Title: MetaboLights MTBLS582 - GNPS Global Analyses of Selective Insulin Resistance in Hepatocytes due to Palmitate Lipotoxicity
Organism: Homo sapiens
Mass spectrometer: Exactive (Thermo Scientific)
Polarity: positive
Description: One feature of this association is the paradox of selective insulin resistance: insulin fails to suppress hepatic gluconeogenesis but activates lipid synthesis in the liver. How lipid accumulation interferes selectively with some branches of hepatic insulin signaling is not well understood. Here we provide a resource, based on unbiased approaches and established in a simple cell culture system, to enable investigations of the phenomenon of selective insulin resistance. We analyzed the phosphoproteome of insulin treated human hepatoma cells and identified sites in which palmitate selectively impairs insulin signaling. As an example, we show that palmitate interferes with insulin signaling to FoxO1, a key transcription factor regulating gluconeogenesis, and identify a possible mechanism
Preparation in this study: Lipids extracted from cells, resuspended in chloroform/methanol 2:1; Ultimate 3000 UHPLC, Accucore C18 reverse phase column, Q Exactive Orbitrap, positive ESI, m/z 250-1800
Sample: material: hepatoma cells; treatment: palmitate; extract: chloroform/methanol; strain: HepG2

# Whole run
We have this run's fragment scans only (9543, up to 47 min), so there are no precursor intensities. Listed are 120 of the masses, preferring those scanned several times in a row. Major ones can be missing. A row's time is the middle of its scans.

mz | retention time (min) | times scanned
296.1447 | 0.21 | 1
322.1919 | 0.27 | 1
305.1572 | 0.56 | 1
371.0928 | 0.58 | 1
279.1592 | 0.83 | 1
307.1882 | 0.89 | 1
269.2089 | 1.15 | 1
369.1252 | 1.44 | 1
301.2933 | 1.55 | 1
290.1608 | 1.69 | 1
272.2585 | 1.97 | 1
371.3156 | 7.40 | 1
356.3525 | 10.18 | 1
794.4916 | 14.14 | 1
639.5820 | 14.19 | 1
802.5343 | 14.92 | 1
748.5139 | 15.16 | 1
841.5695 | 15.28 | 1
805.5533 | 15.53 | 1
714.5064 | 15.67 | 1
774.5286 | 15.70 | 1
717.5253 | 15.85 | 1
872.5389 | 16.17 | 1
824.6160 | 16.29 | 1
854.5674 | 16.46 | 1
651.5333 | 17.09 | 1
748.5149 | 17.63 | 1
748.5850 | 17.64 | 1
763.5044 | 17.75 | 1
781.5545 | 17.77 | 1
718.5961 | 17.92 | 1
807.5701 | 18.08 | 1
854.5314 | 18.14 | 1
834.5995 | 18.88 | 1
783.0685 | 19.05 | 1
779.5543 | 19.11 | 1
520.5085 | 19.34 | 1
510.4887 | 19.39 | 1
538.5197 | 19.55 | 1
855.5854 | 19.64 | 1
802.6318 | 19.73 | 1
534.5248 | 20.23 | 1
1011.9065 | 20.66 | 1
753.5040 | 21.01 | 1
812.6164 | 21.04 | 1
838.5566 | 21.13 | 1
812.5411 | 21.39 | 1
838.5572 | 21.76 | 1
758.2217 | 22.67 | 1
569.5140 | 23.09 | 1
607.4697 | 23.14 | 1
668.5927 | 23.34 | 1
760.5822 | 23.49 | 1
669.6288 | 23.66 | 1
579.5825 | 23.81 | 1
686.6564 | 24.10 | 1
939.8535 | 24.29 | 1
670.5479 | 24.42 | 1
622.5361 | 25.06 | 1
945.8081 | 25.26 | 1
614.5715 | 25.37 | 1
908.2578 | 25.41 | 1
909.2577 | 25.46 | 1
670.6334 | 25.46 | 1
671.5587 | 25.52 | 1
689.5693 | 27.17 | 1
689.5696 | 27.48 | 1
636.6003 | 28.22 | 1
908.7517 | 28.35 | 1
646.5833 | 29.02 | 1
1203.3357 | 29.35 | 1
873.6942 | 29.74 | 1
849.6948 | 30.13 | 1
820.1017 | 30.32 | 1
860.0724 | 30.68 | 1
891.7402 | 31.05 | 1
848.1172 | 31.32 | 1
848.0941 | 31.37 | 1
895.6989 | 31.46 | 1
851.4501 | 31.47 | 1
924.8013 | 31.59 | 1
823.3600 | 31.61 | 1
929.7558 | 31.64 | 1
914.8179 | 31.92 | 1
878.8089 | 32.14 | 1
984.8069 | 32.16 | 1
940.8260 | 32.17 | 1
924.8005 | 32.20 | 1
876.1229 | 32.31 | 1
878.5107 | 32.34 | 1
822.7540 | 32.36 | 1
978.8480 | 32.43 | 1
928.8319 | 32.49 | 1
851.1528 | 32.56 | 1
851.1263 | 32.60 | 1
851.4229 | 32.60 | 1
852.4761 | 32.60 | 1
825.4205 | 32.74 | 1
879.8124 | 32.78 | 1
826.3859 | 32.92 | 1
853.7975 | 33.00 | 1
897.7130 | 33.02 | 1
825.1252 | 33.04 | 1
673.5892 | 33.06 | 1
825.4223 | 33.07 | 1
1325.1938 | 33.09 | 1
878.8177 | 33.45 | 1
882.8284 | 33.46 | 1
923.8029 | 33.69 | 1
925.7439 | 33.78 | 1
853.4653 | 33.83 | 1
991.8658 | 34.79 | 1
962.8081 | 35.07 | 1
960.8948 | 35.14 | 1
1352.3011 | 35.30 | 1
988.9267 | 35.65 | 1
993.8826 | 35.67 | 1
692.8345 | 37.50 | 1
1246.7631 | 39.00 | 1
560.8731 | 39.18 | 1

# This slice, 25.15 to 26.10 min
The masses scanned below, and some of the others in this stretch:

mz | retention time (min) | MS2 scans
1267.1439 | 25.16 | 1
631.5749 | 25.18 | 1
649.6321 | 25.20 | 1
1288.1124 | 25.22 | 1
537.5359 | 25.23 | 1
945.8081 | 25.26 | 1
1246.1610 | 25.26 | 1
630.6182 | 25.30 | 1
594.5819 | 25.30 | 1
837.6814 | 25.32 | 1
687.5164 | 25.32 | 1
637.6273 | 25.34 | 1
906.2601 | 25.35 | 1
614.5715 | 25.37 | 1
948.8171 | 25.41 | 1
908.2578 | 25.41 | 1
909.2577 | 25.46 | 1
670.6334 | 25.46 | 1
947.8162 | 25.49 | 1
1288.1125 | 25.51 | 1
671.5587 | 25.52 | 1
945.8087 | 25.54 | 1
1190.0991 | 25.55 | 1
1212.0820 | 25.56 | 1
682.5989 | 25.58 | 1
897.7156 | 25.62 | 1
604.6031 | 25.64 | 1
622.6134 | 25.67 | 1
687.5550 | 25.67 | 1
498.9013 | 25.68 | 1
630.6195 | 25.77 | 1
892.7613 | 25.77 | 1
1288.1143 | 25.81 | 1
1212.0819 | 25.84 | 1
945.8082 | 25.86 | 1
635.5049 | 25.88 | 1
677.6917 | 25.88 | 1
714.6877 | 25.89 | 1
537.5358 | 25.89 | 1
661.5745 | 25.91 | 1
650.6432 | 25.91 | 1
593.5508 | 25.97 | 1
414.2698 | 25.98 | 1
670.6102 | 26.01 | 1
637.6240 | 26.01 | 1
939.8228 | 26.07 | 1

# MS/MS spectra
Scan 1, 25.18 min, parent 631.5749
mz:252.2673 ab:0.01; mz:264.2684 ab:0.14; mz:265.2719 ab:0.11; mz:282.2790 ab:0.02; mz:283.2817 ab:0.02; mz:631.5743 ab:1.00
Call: Ion formula C38H76N2NaO3+; adduct and structure open. This ion alone may not settle the call.

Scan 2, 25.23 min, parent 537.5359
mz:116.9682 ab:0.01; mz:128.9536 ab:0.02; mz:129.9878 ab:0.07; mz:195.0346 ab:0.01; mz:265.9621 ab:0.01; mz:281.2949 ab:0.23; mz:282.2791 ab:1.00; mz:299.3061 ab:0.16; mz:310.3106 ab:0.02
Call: Ion formula C34H69N2O2+; adduct and structure open.

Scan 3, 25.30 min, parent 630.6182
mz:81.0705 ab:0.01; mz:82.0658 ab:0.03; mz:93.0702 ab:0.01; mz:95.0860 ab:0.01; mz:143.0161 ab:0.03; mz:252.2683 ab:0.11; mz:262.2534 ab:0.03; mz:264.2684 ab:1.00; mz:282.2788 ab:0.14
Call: ceramide; Cer 18:1;O2/24:1; C42H81NO3; [M+H-H2O]+. Double-bond positions are not determined.

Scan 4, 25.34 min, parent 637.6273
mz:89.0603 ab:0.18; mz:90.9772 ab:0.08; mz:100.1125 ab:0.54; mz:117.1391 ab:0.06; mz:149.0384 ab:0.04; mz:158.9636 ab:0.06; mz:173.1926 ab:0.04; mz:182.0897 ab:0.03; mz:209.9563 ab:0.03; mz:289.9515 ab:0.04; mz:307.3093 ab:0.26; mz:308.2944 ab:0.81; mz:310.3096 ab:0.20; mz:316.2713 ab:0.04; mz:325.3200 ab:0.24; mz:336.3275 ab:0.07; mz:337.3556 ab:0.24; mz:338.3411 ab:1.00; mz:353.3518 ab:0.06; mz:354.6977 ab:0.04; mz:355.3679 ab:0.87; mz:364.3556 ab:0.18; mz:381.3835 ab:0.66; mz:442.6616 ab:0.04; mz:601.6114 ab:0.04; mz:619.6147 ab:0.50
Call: Small ions: 117.1391 C6H17N2+, 100.1125 C6H14N+, 89.0603 C4H9O2+. Commonly read as 89.0603 (polyethylene glycol unit), though other structures fit.

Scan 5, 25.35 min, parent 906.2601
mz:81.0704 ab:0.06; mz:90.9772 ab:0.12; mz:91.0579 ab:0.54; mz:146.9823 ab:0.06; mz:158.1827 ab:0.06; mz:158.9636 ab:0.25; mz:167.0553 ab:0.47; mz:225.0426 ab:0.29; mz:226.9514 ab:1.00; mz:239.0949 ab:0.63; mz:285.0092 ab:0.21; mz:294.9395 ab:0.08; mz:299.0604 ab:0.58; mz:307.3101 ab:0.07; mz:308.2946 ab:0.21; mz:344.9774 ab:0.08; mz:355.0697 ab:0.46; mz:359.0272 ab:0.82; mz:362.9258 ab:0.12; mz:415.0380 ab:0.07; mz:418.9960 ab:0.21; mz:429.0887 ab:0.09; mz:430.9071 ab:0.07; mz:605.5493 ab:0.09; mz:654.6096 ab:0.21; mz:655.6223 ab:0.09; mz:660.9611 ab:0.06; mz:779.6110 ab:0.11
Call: Small ions: 81.0704 C6H9+.

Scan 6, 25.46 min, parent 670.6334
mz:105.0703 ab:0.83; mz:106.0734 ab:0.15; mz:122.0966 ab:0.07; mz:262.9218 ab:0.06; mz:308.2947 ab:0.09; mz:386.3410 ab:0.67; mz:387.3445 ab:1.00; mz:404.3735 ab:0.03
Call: Small ions: 122.0966 C8H12N+, 105.0703 C8H9+.

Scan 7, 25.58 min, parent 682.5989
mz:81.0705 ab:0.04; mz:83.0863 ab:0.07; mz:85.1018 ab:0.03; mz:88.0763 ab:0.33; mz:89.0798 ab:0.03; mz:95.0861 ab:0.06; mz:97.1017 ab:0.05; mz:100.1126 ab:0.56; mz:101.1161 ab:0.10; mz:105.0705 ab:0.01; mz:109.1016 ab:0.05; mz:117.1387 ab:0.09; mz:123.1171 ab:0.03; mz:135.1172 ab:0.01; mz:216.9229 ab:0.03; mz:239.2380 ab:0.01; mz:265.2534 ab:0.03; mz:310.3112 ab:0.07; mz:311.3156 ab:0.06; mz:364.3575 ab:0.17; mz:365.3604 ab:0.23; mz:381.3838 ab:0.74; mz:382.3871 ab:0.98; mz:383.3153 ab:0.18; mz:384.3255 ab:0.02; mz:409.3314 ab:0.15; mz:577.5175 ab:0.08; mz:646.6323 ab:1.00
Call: Tentative composition C41H80NO6+.

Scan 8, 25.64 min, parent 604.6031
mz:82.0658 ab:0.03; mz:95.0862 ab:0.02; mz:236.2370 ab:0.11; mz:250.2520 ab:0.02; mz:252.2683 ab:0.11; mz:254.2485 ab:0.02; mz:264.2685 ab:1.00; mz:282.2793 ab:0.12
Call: Level 3: Cer 18:1;O2/22:0 | C40H79NO3 | [M+H-H2O]+.

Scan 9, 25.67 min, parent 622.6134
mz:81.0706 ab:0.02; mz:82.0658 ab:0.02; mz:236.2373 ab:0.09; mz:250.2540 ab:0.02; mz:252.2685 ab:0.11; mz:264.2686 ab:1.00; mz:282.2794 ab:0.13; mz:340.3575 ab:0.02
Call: [M+H]+ of Cer 18:1;O2/22:0, C40H79NO3 (rule-based lipid annotation). Double-bond positions are not determined.
Peaks: 282.2794: C18H36NO+

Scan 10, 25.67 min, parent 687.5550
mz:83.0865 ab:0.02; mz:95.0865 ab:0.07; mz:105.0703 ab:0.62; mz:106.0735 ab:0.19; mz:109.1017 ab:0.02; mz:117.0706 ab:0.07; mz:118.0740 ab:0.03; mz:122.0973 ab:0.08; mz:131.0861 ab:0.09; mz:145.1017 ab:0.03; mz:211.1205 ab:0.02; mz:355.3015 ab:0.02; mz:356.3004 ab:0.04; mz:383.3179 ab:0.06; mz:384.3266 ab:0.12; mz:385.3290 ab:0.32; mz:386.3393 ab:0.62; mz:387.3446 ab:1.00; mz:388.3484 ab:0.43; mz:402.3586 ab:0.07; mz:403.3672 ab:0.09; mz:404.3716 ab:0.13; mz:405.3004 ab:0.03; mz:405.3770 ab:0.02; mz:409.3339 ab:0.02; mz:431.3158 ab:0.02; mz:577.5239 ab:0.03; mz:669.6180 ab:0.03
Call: Small ions: 131.0861 C10H11+, 122.0973 C8H12N+, 117.0706 C9H9+, 105.0703 C8H9+, 95.0865 C7H11+.

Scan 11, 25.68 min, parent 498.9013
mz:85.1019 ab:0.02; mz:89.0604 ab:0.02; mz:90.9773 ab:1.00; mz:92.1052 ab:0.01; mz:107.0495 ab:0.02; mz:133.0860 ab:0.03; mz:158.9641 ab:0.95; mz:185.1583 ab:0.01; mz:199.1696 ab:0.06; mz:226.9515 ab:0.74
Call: Reads as salt cluster ion.

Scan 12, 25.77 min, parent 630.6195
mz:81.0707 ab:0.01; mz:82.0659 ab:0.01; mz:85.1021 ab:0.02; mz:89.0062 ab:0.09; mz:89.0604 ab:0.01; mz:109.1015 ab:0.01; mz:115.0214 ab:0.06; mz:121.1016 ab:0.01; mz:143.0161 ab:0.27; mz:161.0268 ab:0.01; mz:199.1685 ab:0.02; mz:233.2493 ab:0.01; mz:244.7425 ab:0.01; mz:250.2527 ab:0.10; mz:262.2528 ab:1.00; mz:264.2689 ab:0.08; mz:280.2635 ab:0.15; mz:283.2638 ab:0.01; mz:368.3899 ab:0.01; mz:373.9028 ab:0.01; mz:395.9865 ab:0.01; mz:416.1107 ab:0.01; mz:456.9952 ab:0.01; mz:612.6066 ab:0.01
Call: Ion formula C42H80NO2+; adduct and structure open.

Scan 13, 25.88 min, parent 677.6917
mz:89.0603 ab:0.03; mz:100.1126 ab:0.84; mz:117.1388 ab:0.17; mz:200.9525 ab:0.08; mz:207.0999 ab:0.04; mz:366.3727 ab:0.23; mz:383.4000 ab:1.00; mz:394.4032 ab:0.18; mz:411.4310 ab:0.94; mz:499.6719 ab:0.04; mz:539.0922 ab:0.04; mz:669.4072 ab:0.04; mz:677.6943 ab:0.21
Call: Ion C44H89N2O2+, likely [M+H]+ of C44H88N2O2; structure open. Likely class: Fatty Acyls.
Structure candidates for C44H88N2O2 [M+H]+, most likely first: CCCCCCCCCCCCCCCCCCCC(=O)NCCCCCCNC(=O)CCCCCCCCCCCCCCCCC (in silico) 0.16 | something else 0.84
Peaks: 677.6943: C44H89N2O2+ (precursor) | 383.4000: C24H51N2O+ | 117.1388: C6H17N2+ | 100.1126: C6H14N+

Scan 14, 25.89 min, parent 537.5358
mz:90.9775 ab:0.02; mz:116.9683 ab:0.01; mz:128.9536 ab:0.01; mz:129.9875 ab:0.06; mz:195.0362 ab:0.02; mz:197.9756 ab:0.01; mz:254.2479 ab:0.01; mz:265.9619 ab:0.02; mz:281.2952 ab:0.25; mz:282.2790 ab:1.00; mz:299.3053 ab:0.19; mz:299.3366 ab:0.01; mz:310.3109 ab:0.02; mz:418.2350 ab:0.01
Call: Ion formula C34H69N2O2+; adduct and structure open.

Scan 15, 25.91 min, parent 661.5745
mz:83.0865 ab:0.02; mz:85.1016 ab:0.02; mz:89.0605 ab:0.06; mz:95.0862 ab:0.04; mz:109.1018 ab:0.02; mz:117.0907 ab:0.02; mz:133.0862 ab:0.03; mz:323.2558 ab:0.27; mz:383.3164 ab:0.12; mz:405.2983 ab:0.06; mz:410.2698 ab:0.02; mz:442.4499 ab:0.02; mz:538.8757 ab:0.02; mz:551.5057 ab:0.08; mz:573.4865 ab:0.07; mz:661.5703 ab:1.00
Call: Small ions: 133.0862 C6H13O3+, 109.1018 C8H13+, 95.0862 C7H11+, 89.0605 C4H9O2+, 85.1016 C6H13+. Commonly read as 89.0605 (polyethylene glycol unit), though other structures fit.

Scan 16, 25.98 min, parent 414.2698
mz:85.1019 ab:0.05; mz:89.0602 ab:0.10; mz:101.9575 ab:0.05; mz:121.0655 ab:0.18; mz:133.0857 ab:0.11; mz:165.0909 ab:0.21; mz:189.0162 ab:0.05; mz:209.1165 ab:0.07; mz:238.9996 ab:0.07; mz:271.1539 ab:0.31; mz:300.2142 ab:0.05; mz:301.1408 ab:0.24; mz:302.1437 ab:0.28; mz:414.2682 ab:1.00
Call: Tentative composition C18H40NO9+. The call may need more than this one scan.

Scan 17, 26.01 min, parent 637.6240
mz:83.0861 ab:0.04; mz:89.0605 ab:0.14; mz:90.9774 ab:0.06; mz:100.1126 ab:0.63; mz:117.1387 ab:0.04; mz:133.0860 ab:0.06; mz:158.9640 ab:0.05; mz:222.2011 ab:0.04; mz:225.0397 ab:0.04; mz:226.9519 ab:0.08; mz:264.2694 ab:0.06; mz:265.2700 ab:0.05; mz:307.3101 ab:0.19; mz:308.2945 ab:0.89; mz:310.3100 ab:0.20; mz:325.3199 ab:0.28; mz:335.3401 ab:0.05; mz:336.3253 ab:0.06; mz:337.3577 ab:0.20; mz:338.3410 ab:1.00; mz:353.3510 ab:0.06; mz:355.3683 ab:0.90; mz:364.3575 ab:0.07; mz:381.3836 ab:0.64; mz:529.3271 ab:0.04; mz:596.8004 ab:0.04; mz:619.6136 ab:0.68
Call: Small ions: 100.1126 C6H14N+, 89.0605 C4H9O2+.

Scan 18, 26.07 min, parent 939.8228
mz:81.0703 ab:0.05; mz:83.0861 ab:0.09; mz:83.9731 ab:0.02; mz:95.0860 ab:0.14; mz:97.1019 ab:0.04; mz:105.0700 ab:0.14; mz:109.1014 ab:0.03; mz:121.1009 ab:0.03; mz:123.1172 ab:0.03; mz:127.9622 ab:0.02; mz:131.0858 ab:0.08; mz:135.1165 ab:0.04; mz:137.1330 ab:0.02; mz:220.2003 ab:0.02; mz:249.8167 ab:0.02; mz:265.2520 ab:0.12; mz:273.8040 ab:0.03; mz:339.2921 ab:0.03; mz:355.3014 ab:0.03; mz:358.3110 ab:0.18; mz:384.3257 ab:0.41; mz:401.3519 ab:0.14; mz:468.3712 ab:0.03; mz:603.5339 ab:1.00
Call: Small ions: 131.0858 C10H11+, 105.0700 C8H9+, 95.0860 C7H11+, 83.0861 C6H11+.

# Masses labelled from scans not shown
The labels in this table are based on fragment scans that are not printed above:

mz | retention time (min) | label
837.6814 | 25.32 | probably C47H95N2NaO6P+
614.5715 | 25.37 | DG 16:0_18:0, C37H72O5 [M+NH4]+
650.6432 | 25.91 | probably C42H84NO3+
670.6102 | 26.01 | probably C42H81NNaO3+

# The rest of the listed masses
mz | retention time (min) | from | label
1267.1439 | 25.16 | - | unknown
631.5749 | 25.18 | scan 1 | probably C38H76N2NaO3+
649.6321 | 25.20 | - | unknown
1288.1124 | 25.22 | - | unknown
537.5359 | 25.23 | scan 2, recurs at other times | probably C34H69N2O2+ (perhaps background, or a peak's tail)
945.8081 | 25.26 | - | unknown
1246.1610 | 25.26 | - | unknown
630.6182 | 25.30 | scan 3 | Cer 18:1;O2/24:1, C42H81NO3 [M+H-H2O]+
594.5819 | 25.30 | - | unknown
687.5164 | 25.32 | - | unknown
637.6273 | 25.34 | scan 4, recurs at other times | unknown (perhaps background, or a peak's tail)
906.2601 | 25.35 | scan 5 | unknown
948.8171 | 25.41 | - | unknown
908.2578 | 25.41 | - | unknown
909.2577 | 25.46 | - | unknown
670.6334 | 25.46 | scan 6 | unknown
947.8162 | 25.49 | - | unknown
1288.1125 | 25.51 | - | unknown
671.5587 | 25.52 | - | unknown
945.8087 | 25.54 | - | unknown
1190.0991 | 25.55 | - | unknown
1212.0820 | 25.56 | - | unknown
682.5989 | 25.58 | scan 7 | tentatively C41H80NO6+
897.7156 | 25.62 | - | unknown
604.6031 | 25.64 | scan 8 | Cer 18:1;O2/22:0, C40H79NO3 [M+H-H2O]+
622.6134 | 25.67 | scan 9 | Cer 18:1;O2/22:0, C40H79NO3 [M+H]+
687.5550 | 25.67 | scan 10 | unknown
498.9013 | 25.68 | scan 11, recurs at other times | probably a salt cluster ion (perhaps background, or a peak's tail)
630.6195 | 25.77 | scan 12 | probably C42H80NO2+
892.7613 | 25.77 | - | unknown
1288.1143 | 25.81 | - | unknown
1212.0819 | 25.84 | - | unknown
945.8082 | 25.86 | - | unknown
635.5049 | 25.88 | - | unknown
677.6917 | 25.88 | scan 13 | probably C44H88N2O2 [M+H]+
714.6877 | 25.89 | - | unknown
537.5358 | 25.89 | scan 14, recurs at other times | probably C34H69N2O2+ (perhaps background, or a peak's tail)
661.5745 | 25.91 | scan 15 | unknown
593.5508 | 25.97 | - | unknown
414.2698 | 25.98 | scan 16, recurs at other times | tentatively C18H40NO9+ (perhaps background, or a peak's tail)
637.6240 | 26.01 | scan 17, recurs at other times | unknown (perhaps background, or a peak's tail)
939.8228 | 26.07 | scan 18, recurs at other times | unknown (perhaps background, or a peak's tail)